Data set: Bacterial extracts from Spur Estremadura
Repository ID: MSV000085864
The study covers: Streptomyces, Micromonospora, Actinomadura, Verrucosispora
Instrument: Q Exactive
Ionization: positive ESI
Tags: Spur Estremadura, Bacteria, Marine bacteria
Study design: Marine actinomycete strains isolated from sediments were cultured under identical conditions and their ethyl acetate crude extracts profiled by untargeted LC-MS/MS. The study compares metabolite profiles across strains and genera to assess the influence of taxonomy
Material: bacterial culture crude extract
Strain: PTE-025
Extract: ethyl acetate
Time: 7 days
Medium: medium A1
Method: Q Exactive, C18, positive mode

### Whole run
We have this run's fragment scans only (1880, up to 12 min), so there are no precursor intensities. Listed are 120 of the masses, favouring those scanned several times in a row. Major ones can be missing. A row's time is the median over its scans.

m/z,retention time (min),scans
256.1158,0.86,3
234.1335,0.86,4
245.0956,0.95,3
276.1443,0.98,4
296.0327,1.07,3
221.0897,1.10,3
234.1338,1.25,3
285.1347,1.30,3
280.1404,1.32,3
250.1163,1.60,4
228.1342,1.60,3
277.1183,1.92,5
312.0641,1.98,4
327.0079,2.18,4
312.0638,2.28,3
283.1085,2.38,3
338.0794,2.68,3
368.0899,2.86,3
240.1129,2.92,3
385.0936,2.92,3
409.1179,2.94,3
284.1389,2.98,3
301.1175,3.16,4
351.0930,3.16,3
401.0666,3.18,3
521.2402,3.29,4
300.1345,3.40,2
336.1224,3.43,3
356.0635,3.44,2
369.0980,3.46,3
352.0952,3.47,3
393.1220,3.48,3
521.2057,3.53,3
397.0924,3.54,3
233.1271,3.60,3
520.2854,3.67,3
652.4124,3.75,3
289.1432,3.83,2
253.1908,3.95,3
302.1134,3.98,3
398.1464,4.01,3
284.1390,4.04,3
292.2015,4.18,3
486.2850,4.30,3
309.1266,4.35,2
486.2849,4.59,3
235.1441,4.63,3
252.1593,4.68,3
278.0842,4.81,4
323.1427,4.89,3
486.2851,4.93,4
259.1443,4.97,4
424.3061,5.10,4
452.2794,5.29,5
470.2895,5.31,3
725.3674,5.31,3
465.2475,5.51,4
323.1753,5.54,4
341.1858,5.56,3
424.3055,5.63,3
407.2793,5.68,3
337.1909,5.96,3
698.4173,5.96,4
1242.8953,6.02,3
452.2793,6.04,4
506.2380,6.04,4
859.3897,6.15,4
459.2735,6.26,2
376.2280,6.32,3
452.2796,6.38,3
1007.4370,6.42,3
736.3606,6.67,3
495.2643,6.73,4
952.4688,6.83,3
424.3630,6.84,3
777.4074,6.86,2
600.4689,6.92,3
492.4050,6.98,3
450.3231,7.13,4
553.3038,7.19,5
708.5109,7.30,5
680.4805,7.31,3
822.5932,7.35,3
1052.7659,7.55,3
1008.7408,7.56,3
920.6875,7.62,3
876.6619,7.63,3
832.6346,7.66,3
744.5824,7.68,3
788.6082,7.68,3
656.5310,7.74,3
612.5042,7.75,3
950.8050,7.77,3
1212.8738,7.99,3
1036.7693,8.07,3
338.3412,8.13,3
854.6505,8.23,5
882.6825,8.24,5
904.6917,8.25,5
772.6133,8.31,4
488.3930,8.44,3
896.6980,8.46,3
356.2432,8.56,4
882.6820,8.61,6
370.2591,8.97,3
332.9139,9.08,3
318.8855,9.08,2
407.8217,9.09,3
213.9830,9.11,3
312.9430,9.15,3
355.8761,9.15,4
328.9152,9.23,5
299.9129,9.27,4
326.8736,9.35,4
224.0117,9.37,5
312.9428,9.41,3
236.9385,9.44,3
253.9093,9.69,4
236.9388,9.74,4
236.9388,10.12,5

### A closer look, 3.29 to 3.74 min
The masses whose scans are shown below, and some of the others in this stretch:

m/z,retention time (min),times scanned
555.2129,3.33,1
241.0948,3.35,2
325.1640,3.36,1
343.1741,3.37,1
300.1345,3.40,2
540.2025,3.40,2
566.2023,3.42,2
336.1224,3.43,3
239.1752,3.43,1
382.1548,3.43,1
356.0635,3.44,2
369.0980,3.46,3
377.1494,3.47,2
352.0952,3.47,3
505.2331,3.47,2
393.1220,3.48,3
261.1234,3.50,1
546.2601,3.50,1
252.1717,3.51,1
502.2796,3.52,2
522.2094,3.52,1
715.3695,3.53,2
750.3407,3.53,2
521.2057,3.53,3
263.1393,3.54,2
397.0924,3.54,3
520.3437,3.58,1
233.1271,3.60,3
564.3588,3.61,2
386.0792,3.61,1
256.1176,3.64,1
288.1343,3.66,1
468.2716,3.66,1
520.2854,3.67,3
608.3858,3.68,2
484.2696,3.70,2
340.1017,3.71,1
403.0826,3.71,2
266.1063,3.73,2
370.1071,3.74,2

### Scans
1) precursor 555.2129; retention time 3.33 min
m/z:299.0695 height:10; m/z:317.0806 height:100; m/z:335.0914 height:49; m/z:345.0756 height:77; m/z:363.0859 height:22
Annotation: Tentative formulas, best first: C32H31N2O7+ 0.16.

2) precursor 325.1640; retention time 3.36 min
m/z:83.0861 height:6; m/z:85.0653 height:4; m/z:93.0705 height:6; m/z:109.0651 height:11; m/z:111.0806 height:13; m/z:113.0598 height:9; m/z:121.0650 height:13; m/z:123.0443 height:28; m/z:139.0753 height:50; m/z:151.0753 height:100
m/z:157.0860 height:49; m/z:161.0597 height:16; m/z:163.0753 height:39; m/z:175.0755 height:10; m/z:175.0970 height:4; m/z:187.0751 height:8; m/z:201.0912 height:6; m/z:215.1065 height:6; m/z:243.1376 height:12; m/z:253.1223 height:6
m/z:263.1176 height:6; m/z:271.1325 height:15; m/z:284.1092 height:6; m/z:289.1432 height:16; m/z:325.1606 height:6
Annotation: Tentative composition C17H25O6+. (p = 0.66).
Assigned peaks:
- 83.0861 C6H11+
- 85.0653 C5H9O+
- 93.0705 C7H9+
- 109.0651 C7H9O+
- 111.0806 C7H11O+
- 113.0598 C6H9O2+
- 121.0650 C8H9O+
- 123.0443 C7H7O2+
- 139.0753 C8H11O2+
- 151.0753 C9H11O2+
- 157.0860 C8H13O3+
- 161.0597 C10H9O2+
- 163.0753 C10H11O2+
- 175.0755 C11H11O2+
- 175.0970 C8H15O4+
- 215.1065 C14H15O2+
- 243.1376 C16H19O2+
- 253.1223 C17H17O2+
- 271.1325 C17H19O3+
- 289.1432 C17H21O4+

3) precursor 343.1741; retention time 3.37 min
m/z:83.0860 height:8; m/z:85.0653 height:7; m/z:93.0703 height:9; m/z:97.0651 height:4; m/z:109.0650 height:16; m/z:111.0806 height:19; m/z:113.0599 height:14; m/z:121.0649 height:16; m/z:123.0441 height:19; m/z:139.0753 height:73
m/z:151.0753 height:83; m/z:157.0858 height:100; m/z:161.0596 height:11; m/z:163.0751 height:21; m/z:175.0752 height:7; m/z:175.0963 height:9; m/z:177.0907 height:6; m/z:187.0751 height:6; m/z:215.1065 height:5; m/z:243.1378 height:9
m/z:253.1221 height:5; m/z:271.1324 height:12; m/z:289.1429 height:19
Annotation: Tentative composition C17H27O7+. (p = 0.59).
Assigned peaks:
- 83.0860 C6H11+
- 85.0653 C5H9O+
- 93.0703 C7H9+
- 97.0651 C6H9O+
- 109.0650 C7H9O+
- 111.0806 C7H11O+
- 113.0599 C6H9O2+
- 121.0649 C8H9O+
- 123.0441 C7H7O2+
- 139.0753 C8H11O2+
- 151.0753 C9H11O2+
- 157.0858 C8H13O3+
- 161.0596 C10H9O2+
- 163.0751 C10H11O2+
- 175.0752 C11H11O2+
- 175.0963 C8H15O4+
- 177.0907 C11H13O2+
- 187.0751 C12H11O2+
- 215.1065 C14H15O2+
- 243.1378 C16H19O2+
- 253.1221 C17H17O2+
- 271.1324 C17H19O3+
- 289.1429 C17H21O4+

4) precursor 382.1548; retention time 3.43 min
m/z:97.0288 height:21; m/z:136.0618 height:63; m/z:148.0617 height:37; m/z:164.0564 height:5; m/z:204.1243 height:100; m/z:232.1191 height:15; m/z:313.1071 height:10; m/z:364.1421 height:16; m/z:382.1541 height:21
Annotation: By mass alone: 97.0288 C5H5O2+. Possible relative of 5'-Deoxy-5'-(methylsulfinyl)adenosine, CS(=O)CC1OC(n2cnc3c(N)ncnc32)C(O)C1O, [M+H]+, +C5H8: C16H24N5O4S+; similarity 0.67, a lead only.

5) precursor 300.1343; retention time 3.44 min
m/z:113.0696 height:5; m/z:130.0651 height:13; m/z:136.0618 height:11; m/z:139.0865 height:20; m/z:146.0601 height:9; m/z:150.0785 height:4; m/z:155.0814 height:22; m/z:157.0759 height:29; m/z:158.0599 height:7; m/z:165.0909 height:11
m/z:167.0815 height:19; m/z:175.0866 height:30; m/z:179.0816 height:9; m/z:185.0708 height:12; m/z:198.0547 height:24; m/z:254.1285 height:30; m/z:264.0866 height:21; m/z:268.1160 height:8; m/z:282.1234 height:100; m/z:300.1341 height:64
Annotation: Ion C16H18N3O3+, likely [M+H]+ of C16H17N3O3; structure open. (p = 0.95).
Assigned peaks:
- 130.0651 C9H8N+
- 139.0865 C7H11N2O+
- 146.0601 C9H8NO+
- 155.0814 C7H11N2O2+
- 157.0759 C10H9N2+
- 158.0599 C10H8NO+
- 165.0909 C10H13O2+
- 167.0815 C8H11N2O2+
- 175.0866 C10H11N2O+
- 179.0816 C9H11N2O2+
- 185.0708 C11H9N2O+
- 198.0547 C12H8NO2+
- 254.1285 C15H16N3O+
- 282.1234 C16H16N3O2+
- 300.1341 C16H18N3O3+ (precursor)
Possible structures for C16H17N3O3 [M+H]+ (probability):
- O=C1C2CC3(O)c4ccccc4NC3N2C(=O)C2CCCN12: 52%
- not listed: 48%

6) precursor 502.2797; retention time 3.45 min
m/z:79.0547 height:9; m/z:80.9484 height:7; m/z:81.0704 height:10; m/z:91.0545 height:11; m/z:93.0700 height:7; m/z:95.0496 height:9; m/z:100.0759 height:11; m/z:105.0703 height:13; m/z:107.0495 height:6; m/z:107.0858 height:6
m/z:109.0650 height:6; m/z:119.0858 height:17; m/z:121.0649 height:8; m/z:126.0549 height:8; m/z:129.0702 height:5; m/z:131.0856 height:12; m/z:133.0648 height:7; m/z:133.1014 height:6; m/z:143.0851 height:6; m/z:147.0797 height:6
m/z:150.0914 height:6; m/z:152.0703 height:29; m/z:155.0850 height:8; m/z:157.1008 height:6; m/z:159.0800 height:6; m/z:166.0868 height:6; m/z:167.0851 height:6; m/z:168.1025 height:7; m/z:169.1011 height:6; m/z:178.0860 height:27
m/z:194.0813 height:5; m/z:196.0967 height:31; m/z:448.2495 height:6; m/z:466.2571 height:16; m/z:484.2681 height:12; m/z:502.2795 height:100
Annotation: Ion C28H40NO7+, likely [M+H]+ of C28H39NO7; structure open. (p = 0.84).
Assigned peaks:
- 79.0547 C6H7+
- 81.0704 C6H9+
- 91.0545 C7H7+
- 93.0700 C7H9+
- 95.0496 C6H7O+
- 100.0759 C5H10NO+
- 105.0703 C8H9+
- 107.0495 C7H7O+
- 107.0858 C8H11+
- 109.0650 C7H9O+
- 119.0858 C9H11+
- 121.0649 C8H9O+
- 126.0549 C6H8NO2+
- 129.0702 C10H9+
- 131.0856 C10H11+
- 133.0648 C9H9O+
- 133.1014 C10H13+
- 143.0851 C11H11+
- 147.0797 C10H11O+
- 150.0914 C9H12NO+
- 152.0703 C8H10NO2+
- 155.0850 C12H11+
- 157.1008 C12H13+
- 159.0800 C11H11O+
- 166.0868 C9H12NO2+
- 167.0851 C13H11+
- 168.1025 C9H14NO2+
- 169.1011 C13H13+
- 178.0860 C10H12NO2+
- 194.0813 C10H12NO3+
- 196.0967 C10H14NO3+
- 448.2495 C28H34NO4+
- 466.2571 C28H36NO5+
- 484.2681 C28H38NO6+
- 502.2795 C28H40NO7+ (precursor)

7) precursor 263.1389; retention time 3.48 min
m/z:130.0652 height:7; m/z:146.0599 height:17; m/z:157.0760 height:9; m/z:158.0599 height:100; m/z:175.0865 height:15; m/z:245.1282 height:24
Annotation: Composition C14H19N2O3+; not identified further. (p = 0.99).
Assigned peaks:
- 130.0652 C9H8N+
- 146.0599 C9H8NO+
- 157.0760 C10H9N2+
- 158.0599 C10H8NO+
- 175.0865 C10H11N2O+
- 245.1282 C14H17N2O2+

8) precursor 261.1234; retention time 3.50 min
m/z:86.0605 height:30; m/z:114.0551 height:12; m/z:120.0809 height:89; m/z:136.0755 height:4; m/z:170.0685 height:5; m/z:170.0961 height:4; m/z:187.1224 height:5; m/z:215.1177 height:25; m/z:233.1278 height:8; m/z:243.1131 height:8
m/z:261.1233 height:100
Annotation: Level 3: C14H16N2O3 | [M+H]+ | cyclo(-L-Phe-D-6-Hyp) or isomer | O=C1C(Cc2ccccc2)NC(=O)C2(O)CCCN12 Ambiguous: cyclo(Phe-4-Hyp) (O=C1NC(Cc2ccccc2)C(=O)N2CC(O)CC12) fits too.
Assigned peaks:
- 86.0605 C4H8NO+
- 114.0551 C5H8NO2+
- 120.0809 C8H10N+
- 170.0961 C12H12N+
- 187.1224 C12H15N2+
- 215.1177 C13H15N2O+
- 261.1233 C14H17N2O3+ (precursor)

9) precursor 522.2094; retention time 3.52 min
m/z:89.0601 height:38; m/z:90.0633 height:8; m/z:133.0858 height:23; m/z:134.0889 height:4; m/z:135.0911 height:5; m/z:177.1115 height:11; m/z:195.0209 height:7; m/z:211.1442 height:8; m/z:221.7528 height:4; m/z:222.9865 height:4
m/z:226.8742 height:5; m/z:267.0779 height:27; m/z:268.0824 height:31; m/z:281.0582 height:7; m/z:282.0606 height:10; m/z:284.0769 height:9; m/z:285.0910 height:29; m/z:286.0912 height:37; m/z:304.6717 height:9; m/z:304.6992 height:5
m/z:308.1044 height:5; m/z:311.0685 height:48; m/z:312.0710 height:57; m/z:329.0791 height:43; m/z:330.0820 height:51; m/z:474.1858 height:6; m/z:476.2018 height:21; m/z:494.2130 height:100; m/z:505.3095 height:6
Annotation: Losses from the precursor: CO to 494.2130. By mass alone: 89.0601 C4H9O2+. Tentative formulas, best first: C25H36N3O5S2+ 0.09.

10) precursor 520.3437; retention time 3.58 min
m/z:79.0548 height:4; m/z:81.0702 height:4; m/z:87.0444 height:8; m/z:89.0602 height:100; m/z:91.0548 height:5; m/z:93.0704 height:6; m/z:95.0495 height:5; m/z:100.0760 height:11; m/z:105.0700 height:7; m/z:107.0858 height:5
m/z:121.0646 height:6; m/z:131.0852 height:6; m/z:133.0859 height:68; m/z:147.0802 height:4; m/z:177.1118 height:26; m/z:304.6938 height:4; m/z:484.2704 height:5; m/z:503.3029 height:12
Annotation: By mass alone: 131.0852 C10H11+, 105.0700 C8H9+, 100.0760 C5H10NO+, 93.0704 C7H9+, 91.0548 C7H7+, 89.0602 C4H9O2+, 87.0444 C4H7O2+.

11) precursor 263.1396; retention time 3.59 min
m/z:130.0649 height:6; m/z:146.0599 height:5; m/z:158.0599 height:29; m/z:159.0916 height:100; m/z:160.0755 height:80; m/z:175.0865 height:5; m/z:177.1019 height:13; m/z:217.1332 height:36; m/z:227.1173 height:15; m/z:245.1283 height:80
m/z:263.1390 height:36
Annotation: Ion C14H19N2O3+, likely [M+H]+ of C14H18N2O3; structure open. (p = 0.94).
Assigned peaks:
- 130.0649 C9H8N+
- 146.0599 C9H8NO+
- 158.0599 C10H8NO+
- 159.0916 C10H11N2+
- 160.0755 C10H10NO+
- 175.0865 C10H11N2O+
- 177.1019 C10H13N2O+
- 217.1332 C13H17N2O+
- 227.1173 C14H15N2O+
- 245.1283 C14H17N2O2+
- 263.1390 C14H19N2O3+ (precursor)
Possible structures for C14H18N2O3 [M+H]+ (probability):
- CCC(O)C(=O)NCCc1c[nH]c2ccc(O)cc12 (in silico): 11%
- CC(C)(O)C(=O)NCCc1c[nH]c2ccc(O)cc12 (in silico): 9%
- 3-hydroxybutyroyl serotonin, CC(O)CC(=O)NCCc1c[nH]c2ccc(O)cc12 (in silico): 4%
- not listed: 76%

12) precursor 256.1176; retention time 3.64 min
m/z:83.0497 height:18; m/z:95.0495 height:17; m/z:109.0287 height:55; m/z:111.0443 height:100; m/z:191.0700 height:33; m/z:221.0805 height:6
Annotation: Composition C12H18NO5+; not identified further. (p = 1.00).
Assigned peaks:
- 83.0497 C5H7O+
- 95.0495 C6H7O+
- 109.0287 C6H5O2+
- 111.0443 C6H7O2+
- 191.0700 C11H11O3+
- 221.0805 C12H13O4+

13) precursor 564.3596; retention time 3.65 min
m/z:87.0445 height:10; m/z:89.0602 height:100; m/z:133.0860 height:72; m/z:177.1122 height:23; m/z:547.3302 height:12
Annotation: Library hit: dodecaethylene glycol; C24H50O13; [M+NH4]+; OCCOCCOCCOCCOCCOCCOCCOCCOCCOCCOCCOCCO.
Assigned peaks:
- 87.0445 C4H7O2+
- 89.0602 C4H9O2+
- 133.0860 C6H13O3+
- 177.1122 C8H17O4+
- 547.3302 C24H51O13+

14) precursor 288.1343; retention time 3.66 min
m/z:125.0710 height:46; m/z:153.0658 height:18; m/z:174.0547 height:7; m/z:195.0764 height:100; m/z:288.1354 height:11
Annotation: Composition C15H18N3O3+; not identified further. (p = 1.00).
Assigned peaks:
- 125.0710 C6H9N2O+
- 153.0658 C7H9N2O2+
- 174.0547 C10H8NO2+
- 195.0764 C9H11N2O3+
- 288.1354 C15H18N3O3+ (precursor)

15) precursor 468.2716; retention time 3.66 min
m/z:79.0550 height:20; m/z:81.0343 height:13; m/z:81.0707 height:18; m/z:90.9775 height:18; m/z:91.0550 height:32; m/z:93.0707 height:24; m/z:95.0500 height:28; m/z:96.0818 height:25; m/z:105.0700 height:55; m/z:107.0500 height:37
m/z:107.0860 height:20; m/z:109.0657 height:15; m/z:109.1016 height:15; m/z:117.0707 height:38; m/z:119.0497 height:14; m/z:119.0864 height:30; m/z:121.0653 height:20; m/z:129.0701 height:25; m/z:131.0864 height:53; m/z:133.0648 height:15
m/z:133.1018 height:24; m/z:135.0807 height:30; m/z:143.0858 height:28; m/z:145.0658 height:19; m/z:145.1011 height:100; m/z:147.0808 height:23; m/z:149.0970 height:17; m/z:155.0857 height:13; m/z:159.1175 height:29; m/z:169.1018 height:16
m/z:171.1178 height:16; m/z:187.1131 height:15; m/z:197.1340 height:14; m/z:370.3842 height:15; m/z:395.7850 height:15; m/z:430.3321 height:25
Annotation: Composition C28H38NO5+; not identified further. (p = 0.99).
Assigned peaks:
- 79.0550 C6H7+
- 81.0343 C5H5O+
- 81.0707 C6H9+
- 91.0550 C7H7+
- 93.0707 C7H9+
- 95.0500 C6H7O+
- 96.0818 C6H10N+
- 105.0700 C8H9+
- 107.0500 C7H7O+
- 107.0860 C8H11+
- 109.0657 C7H9O+
- 109.1016 C8H13+
- 117.0707 C9H9+
- 119.0497 C8H7O+
- 119.0864 C9H11+
- 121.0653 C8H9O+
- 129.0701 C10H9+
- 131.0864 C10H11+
- 133.0648 C9H9O+
- 133.1018 C10H13+
- 135.0807 C9H11O+
- 143.0858 C11H11+
- 145.0658 C10H9O+
- 145.1011 C11H13+
- 147.0808 C10H11O+
- 149.0970 C10H13O+
- 155.0857 C12H11+
- 159.1175 C12H15+
- 169.1018 C13H13+
- 171.1178 C13H15+
Possible structures for C28H39NO6 [M+H-H2O]+ (probability):
- Dracolactam B, CC1=CC=CC2OC(CC2O)C(O)C(O)C(C)C=CC=CC=CC(=O)NC(C)CC(O)C=CC=C1: 10%
- not listed: 90%

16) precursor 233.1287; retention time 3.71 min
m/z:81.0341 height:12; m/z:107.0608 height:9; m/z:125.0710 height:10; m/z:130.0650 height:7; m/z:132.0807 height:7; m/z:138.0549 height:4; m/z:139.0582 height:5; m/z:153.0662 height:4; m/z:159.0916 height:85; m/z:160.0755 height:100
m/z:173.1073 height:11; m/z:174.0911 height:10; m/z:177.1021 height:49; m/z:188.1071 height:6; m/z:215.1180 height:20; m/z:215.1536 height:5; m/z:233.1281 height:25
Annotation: Ion C13H17N2O2+, likely [M+H]+ of C13H16N2O2; structure open. (p = 0.95).
Assigned peaks:
- 81.0341 C5H5O+
- 107.0608 C6H7N2+
- 125.0710 C6H9N2O+
- 130.0650 C9H8N+
- 132.0807 C9H10N+
- 138.0549 C7H8NO2+
- 153.0662 C7H9N2O2+
- 159.0916 C10H11N2+
- 160.0755 C10H10NO+
- 173.1073 C11H13N2+
- 174.0911 C11H12NO+
- 177.1021 C10H13N2O+
- 188.1071 C12H14NO+
- 215.1180 C13H15N2O+
- 233.1281 C13H17N2O2+ (precursor)
Possible structures for C13H16N2O2 [M+H]+ (probability):
- C3:0 Serotonin, CCC(=O)NCCc1c[nH]c2ccc(O)cc12 (in silico): 10%
- not listed: 90%

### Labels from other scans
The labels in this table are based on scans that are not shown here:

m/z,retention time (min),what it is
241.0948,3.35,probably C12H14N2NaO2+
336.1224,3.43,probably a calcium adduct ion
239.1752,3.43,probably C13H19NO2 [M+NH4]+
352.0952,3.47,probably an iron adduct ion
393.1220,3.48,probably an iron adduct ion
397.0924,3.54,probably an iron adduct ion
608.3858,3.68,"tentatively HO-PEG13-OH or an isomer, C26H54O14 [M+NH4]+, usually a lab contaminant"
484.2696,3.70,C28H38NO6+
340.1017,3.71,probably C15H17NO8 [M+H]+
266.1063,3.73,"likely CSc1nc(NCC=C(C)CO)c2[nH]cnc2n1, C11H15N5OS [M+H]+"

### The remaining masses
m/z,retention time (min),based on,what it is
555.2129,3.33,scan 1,unlabelled
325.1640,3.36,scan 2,tentatively C17H25O6+
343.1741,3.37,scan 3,tentatively C17H27O7+
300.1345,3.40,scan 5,probably C16H17N3O3 [M+H]+
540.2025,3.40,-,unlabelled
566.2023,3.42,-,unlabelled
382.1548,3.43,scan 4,unlabelled
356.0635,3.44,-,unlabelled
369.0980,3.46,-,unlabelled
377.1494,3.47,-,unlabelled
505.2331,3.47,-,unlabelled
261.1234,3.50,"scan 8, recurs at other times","tentatively cyclo(-L-Phe-D-6-Hyp) or an isomer, C14H16N2O3 [M+H]+ (perhaps background, or a peak's tail)"
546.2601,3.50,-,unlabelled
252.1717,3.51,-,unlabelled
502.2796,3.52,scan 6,probably C28H39NO7 [M+H]+
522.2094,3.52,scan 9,unlabelled
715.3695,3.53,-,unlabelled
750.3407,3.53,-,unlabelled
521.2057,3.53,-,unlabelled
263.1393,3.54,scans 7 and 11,probably C14H18N2O3 [M+H]+
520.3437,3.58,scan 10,unlabelled
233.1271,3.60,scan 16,probably C13H16N2O2 [M+H]+
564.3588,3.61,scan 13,"putatively dodecaethylene glycol, C24H50O13 [M+NH4]+, usually a lab contaminant"
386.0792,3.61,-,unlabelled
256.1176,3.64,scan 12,C12H18NO5+
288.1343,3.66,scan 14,C15H18N3O3+
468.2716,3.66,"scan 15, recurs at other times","C28H38NO5+ (perhaps background, or a peak's tail)"
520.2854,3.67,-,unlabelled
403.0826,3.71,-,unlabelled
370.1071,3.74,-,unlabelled